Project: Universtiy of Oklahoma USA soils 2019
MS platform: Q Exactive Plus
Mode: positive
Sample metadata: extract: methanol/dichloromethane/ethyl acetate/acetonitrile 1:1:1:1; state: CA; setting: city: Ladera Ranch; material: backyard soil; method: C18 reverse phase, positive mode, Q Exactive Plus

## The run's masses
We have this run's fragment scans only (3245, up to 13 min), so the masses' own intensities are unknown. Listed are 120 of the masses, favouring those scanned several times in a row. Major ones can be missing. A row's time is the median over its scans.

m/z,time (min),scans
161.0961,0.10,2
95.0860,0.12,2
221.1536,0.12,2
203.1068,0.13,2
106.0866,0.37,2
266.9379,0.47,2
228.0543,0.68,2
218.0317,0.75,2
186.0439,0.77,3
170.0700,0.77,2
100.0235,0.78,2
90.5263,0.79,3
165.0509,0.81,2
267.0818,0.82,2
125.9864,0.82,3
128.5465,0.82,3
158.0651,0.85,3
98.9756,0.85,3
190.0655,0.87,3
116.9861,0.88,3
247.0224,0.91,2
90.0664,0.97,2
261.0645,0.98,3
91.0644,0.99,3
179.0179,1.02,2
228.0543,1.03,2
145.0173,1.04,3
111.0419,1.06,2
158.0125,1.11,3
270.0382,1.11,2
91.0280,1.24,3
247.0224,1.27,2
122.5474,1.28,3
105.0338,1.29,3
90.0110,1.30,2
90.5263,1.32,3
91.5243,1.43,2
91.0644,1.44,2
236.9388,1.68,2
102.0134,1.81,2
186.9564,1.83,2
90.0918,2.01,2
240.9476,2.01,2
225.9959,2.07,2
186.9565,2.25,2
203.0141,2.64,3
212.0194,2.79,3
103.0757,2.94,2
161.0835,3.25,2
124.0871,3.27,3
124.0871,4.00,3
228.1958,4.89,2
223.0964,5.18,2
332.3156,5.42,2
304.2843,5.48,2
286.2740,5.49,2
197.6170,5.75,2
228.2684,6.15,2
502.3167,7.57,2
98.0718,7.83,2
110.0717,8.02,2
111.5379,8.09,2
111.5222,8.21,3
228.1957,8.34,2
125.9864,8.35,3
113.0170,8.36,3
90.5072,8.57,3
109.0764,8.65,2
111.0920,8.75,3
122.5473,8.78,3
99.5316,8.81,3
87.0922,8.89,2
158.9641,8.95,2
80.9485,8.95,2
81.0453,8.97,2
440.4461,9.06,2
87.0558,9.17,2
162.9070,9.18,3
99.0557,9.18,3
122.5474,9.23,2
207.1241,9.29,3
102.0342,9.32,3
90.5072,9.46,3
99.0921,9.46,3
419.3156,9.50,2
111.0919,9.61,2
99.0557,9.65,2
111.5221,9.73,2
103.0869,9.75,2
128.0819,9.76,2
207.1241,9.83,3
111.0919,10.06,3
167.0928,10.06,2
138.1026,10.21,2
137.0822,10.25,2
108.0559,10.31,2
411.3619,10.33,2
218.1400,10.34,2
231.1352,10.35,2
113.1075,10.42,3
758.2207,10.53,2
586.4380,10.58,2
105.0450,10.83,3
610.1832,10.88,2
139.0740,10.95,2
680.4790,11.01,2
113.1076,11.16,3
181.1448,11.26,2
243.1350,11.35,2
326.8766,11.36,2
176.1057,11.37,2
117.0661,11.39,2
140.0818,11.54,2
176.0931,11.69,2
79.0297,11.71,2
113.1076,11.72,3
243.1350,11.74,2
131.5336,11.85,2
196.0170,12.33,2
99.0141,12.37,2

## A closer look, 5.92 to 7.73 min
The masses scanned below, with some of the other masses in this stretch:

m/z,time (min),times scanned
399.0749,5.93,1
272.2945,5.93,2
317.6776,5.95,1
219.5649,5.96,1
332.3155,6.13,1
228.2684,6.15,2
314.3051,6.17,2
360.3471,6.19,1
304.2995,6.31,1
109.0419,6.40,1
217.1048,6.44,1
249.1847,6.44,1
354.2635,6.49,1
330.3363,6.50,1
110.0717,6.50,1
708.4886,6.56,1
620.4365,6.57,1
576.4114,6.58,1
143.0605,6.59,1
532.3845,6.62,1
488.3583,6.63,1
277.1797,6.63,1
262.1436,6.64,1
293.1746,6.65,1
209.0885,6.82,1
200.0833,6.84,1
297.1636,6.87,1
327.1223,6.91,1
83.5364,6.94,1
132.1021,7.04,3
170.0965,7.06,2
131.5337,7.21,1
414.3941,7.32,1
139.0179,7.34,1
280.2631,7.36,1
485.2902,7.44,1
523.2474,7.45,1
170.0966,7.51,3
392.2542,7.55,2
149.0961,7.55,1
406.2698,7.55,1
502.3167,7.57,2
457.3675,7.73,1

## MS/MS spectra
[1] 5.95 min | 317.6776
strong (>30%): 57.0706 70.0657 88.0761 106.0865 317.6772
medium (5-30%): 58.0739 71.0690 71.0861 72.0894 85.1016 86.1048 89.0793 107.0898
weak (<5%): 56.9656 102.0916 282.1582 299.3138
Low-mass fragments fit 106.0865 C4H12NO2+, 88.0761 C4H10NO+, 85.1016 C6H13+, 71.0861 C5H11+, 70.0657 C4H8N+, 57.0706 C4H9+.

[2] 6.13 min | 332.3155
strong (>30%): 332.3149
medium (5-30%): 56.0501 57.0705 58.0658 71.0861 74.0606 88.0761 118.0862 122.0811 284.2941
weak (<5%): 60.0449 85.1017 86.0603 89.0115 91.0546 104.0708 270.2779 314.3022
The ion is C19H42NO3+. Class: Organonitrogen compounds.
Assigned peaks: 56.0501 C3H6N+ | 57.0705 C4H9+ | 58.0658 C3H8N+ | 60.0449 C2H6NO+ | 71.0861 C5H11+ | 74.0606 C3H8NO+ | 85.1017 C6H13+ | 86.0603 C4H8NO+ | 88.0761 C4H10NO+ | 91.0546 C7H7+ | 104.0708 C4H10NO2+ | 118.0862 C5H12NO2+ | 122.0811 C4H12NO3+ | 332.3149 C19H42NO3+ precursor
Ranked candidates for C19H42NO3 [M]+: CCCCCCCCCCCCCCC[N+](O)(CCO)CCO (in silico) 0.14 | none of these 0.86

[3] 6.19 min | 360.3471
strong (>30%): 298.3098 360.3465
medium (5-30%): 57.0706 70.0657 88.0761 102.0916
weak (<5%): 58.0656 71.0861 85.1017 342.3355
Likely formula C21H45NO3 ([M+H]+, ion C21H46NO3+).
Assigned peaks: 57.0706 C4H9+ | 58.0656 C3H8N+ | 70.0657 C4H8N+ | 71.0861 C5H11+ | 88.0761 C4H10NO+ | 102.0916 C5H12NO+ | 360.3465 C21H46NO3+ precursor
Ranked candidates for C21H45NO3 [M+H]+: CCCCCCCCCCCCCCCN(CCO)CCOCCO (in silico) 0.22 | none of these 0.78

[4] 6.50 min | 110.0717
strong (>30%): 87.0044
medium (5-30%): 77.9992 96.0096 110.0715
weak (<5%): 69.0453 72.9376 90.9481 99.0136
Tentative composition C5H8N3+. This scan alone may not settle the call. Some main peaks are unassigned, so the spectrum may be mixed.

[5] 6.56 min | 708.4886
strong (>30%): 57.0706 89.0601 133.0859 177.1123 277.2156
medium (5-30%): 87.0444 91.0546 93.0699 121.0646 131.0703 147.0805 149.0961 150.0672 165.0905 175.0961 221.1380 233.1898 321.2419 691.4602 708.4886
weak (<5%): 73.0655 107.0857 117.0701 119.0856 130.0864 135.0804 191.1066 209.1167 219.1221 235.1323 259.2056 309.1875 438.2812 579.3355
Tentatively Octoxynol-11, CC(C)(C)CC(C)(C)c1ccc(OCCOCCOCCOCCOCCOCCOCCOCCOCCOCCOCCO)cc1 (C36H66O12, [M+NH4]+).
Assigned peaks: 57.0706 C4H9+ | 87.0444 C4H7O2+ | 89.0601 C4H9O2+ | 91.0546 C7H7+ | 93.0699 C7H9+ | 121.0646 C8H9O+ | 131.0703 C6H11O3+ | 133.0859 C6H13O3+ | 147.0805 C10H11O+ | 149.0961 C10H13O+ | 165.0905 C10H13O2+ | 175.0961 C8H15O4+ | 177.1123 C8H17O4+ | 221.1380 C10H21O5+ | 233.1898 C16H25O+ | 259.2056 C18H27O+ | 708.4886 C36H70NO12+ precursor
Ranked candidates for C36H66O12 [M+NH4]+: Octoxynol-11, CC(C)(C)CC(C)(C)c1ccc(OCCOCCOCCOCCOCCOCCOCCOCCOCCOCCOCCO)cc1 0.64 | CCCCCCCCc1ccc(OCCOCCOCCOCCOCCOCCOCCOCCOCCOCCOCCO)cc1 0.03 | none of these 0.33

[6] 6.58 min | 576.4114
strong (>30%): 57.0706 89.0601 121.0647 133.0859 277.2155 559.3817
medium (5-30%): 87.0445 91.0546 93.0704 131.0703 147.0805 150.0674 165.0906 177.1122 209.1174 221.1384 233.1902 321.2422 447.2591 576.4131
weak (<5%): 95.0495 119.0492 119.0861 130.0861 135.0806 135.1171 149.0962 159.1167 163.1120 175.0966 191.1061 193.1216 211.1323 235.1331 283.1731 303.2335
Tentatively Anapoe-X-114, CC(C)(C)CC(C)(C)c1ccc(OCCOCCOCCOCCOCCOCCOCCOCCO)cc1 (C30H54O9, [M+NH4]+).
Assigned peaks: 57.0706 C4H9+ | 87.0445 C4H7O2+ | 89.0601 C4H9O2+ | 91.0546 C7H7+ | 93.0704 C7H9+ | 121.0647 C8H9O+ | 131.0703 C6H11O3+ | 133.0859 C6H13O3+ | 147.0805 C10H11O+ | 165.0906 C10H13O2+ | 177.1122 C8H17O4+ | 209.1174 C12H17O3+ | 221.1384 C10H21O5+ | 233.1902 C16H25O+ | 447.2591 C22H39O9+ loss of C8H19N | 576.4131 C30H58NO9+ precursor
Ranked candidates for C30H54O9 [M+NH4]+: Anapoe-X-114, CC(C)(C)CC(C)(C)c1ccc(OCCOCCOCCOCCOCCOCCOCCOCCO)cc1 0.54 | CCCCCCCCc1ccc(OCCOCCOCCOCCOCCOCCOCCOCCO)cc1 0.11 | none of these 0.35

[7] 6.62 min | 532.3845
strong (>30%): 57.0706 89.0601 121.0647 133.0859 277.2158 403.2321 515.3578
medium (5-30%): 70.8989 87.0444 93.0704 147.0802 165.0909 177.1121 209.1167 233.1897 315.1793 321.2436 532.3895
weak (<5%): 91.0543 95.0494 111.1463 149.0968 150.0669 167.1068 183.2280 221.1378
[M+NH4]+ of C28H50O8, probably CC(C)(C)CC(C)(C)c1ccc(OCCOCCOCCOCCOCCOCCOCCO)cc1. Class: Benzene and substituted derivatives.
Assigned peaks: 57.0706 C4H9+ (piece *C(C)(C)C) | 87.0444 C4H7O2+ | 91.0543 C7H7+ | 93.0704 C7H9+ | 121.0647 C8H9O+ | 147.0802 C10H11O+ | 165.0909 C10H13O2+ | 209.1167 C12H17O3+ | 233.1897 C16H25O+ (piece *CCOc1ccc(C(C)(C)CC(C)(C)C)cc1) | 277.2158 C18H29O2+ (piece *CCOCCOc1ccc(C(C)(C)CC(C)(C)C)cc1) | 403.2321 C20H35O8+ (piece *c1ccc(OCCOCCOCCOCCOCCOCCOCCO)cc1) | 515.3578 C28H51O8+ loss of NH3 | 532.3895 C28H54NO8+ precursor
Ranked candidates for C28H50O8 [M+NH4]+: CC(C)(C)CC(C)(C)c1ccc(OCCOCCOCCOCCOCCOCCOCCO)cc1 0.75 | none of these 0.25

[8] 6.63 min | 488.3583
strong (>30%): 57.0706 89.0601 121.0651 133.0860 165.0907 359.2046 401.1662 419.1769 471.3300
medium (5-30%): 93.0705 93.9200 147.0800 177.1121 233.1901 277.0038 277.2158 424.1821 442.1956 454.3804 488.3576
Tentative composition C26H50NO7+. Another ion of the same compound would help confirm this.
Assigned peaks: 57.0706 C4H9+ | 93.0705 C7H9+ | 121.0651 C8H9O+ | 147.0800 C10H11O+ | 165.0907 C10H13O2+ | 233.1901 C16H25O+ | 488.3576 C26H50NO7+ precursor

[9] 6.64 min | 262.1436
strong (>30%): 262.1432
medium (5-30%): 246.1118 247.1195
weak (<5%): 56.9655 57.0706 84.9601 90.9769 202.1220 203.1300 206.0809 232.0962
Likely formula C15H19NO3 ([M+H]+, ion C15H20NO3+).

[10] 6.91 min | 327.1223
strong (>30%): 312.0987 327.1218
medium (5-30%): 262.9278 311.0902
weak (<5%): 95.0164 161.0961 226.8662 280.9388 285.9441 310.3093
Likely formula C19H18O5 ([M+H]+, ion C19H19O5+). This scan alone may not settle the call.
Assigned peaks: 161.0961 C11H13O+ loss of C8H6O4 | 312.0987 C18H16O5+• | 327.1218 C19H19O5+ precursor
Ranked candidates for C19H18O5 [M+H]+: Eucalyptin, COc1ccc(-c2cc(=O)c3c(O)c(C)c(OC)c(C)c3o2)cc1 0.32 | none of these 0.68

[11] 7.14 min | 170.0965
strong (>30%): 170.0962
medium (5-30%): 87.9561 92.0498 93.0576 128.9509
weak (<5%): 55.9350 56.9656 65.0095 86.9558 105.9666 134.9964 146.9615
The ion is C12H12N+. Class: Benzene and substituted derivatives.
Assigned peaks: 92.0498 C6H6N+ loss of C6H6 | 93.0576 C6H7N+• | 170.0962 C12H12N+ precursor

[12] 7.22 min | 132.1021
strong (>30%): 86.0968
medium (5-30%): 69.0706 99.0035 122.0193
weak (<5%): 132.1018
Likely formula C6H13NO2 ([M+H]+, ion C6H14NO2+). Class: Carboxylic acids and derivatives.
Assigned peaks: 69.0706 C5H9+ loss of CH5NO2 | 86.0968 C5H12N+ loss of CH2O2 | 132.1018 C6H14NO2+ precursor
Ranked candidates for C6H13NO2 [M+H]+: Leucine, CC(C)CC(N)C(=O)O 0.30 | Isoleucine, CCC(C)C(N)C(=O)O 0.13 | Norleucine, CCCCC(N)C(=O)O 0.03 | none of these 0.54

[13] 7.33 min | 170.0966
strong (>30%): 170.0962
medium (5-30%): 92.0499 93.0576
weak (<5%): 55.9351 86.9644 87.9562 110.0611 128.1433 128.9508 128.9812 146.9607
The ion is C12H12N+.
Assigned peaks: 92.0499 C6H6N+ loss of C6H6 | 93.0576 C6H7N+• | 170.0962 C12H12N+ precursor

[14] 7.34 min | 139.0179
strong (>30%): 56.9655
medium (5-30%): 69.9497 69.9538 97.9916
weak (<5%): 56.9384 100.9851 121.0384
Reads as calcium adduct ion (CaC4H7N2O+). This scan alone may not settle the call.

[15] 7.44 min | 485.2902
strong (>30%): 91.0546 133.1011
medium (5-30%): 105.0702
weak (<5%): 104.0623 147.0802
[M+H]+ of C29H40O6, probably CCCc1ccc(C2OC(C(O)CO)C3OC(c4ccc(CCC)cc4)OC(CCC)C3O2)cc1. Class: Benzene and substituted derivatives.
Assigned peaks: 91.0546 C7H7+ benzyl/tropylium | 105.0702 C8H9+ | 133.1011 C10H13+
Ranked candidates for C29H40O6 [M+H]+: CCCc1ccc(C2OC(C(O)CO)C3OC(c4ccc(CCC)cc4)OC(CCC)C3O2)cc1 0.87 | none of these 0.13

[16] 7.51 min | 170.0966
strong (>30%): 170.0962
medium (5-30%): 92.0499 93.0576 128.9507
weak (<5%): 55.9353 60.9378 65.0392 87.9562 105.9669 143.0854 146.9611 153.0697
The ion is C12H12N+.
Assigned peaks: 65.0392 C5H5+ loss of C7H7N | 92.0499 C6H6N+ loss of C6H6 | 93.0576 C6H7N+• | 153.0697 C12H9+ loss of NH3 | 170.0962 C12H12N+ precursor

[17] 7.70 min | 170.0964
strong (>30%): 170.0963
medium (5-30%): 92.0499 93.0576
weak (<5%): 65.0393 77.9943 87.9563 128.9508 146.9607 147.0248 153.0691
The ion is C12H12N+.
Assigned peaks: 65.0393 C5H5+ loss of C7H7N | 92.0499 C6H6N+ loss of C6H6 | 93.0576 C6H7N+• | 170.0963 C12H12N+ precursor

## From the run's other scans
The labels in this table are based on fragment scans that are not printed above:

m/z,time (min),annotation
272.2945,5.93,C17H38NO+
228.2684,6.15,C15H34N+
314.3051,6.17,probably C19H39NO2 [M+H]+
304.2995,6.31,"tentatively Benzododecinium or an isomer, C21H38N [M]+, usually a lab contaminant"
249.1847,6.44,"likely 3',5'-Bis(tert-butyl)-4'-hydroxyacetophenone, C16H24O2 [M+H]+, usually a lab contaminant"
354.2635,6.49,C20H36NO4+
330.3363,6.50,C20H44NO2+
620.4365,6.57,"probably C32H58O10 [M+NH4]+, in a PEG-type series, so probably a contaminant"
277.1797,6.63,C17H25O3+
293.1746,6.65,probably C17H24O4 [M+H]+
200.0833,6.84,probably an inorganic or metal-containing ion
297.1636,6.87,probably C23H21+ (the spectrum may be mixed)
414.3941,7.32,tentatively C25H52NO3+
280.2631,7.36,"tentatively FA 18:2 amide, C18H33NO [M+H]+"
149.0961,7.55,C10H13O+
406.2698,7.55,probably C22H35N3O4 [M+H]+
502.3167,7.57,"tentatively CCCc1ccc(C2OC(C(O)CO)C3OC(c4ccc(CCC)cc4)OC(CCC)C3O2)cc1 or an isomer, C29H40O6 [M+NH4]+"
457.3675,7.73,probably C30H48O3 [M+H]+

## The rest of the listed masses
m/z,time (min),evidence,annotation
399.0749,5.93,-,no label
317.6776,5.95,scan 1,no label
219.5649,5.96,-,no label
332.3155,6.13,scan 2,C19H42NO3+
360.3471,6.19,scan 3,probably C21H45NO3 [M+H]+
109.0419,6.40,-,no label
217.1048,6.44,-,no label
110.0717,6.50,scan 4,tentatively C5H8N3+ (the spectrum may be mixed)
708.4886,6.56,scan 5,"tentatively Octoxynol-11, C36H66O12 [M+NH4]+, usually a lab contaminant"
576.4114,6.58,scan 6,"tentatively Anapoe-X-114, C30H54O9 [M+NH4]+, usually a lab contaminant"
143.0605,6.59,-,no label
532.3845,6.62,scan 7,"likely CC(C)(C)CC(C)(C)c1ccc(OCCOCCOCCOCCOCCOCCOCCO)cc1, C28H50O8 [M+NH4]+, usually a lab contaminant"
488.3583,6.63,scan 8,"tentatively C26H50NO7+, in a PEG-type series, so probably a contaminant"
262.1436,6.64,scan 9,probably C15H19NO3 [M+H]+
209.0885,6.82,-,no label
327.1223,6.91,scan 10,probably C19H18O5 [M+H]+
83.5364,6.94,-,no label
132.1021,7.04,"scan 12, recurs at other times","probably C6H13NO2 [M+H]+ (perhaps background, or a peak's tail)"
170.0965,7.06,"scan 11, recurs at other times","C12H12N+ (perhaps background, or a peak's tail)"
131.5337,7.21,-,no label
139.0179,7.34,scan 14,probably a calcium adduct ion
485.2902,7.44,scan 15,"likely CCCc1ccc(C2OC(C(O)CO)C3OC(c4ccc(CCC)cc4)OC(CCC)C3O2)cc1, C29H40O6 [M+H]+"
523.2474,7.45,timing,probably [M+K]+ of the molecule that gives 485.2902 (C29H40O6)
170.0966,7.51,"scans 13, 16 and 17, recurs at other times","C12H12N+ (perhaps background, or a peak's tail)"
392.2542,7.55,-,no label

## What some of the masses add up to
- At 7.44 min, 2 masses probably come from one molecule, likely CCCc1ccc(C2OC(C(O)CO)C3OC(c4ccc(CCC)cc4)OC(CCC)C3O2)cc1 (C29H40O6): 485.2902 [M+H]+ and 523.2474 [M+K]+.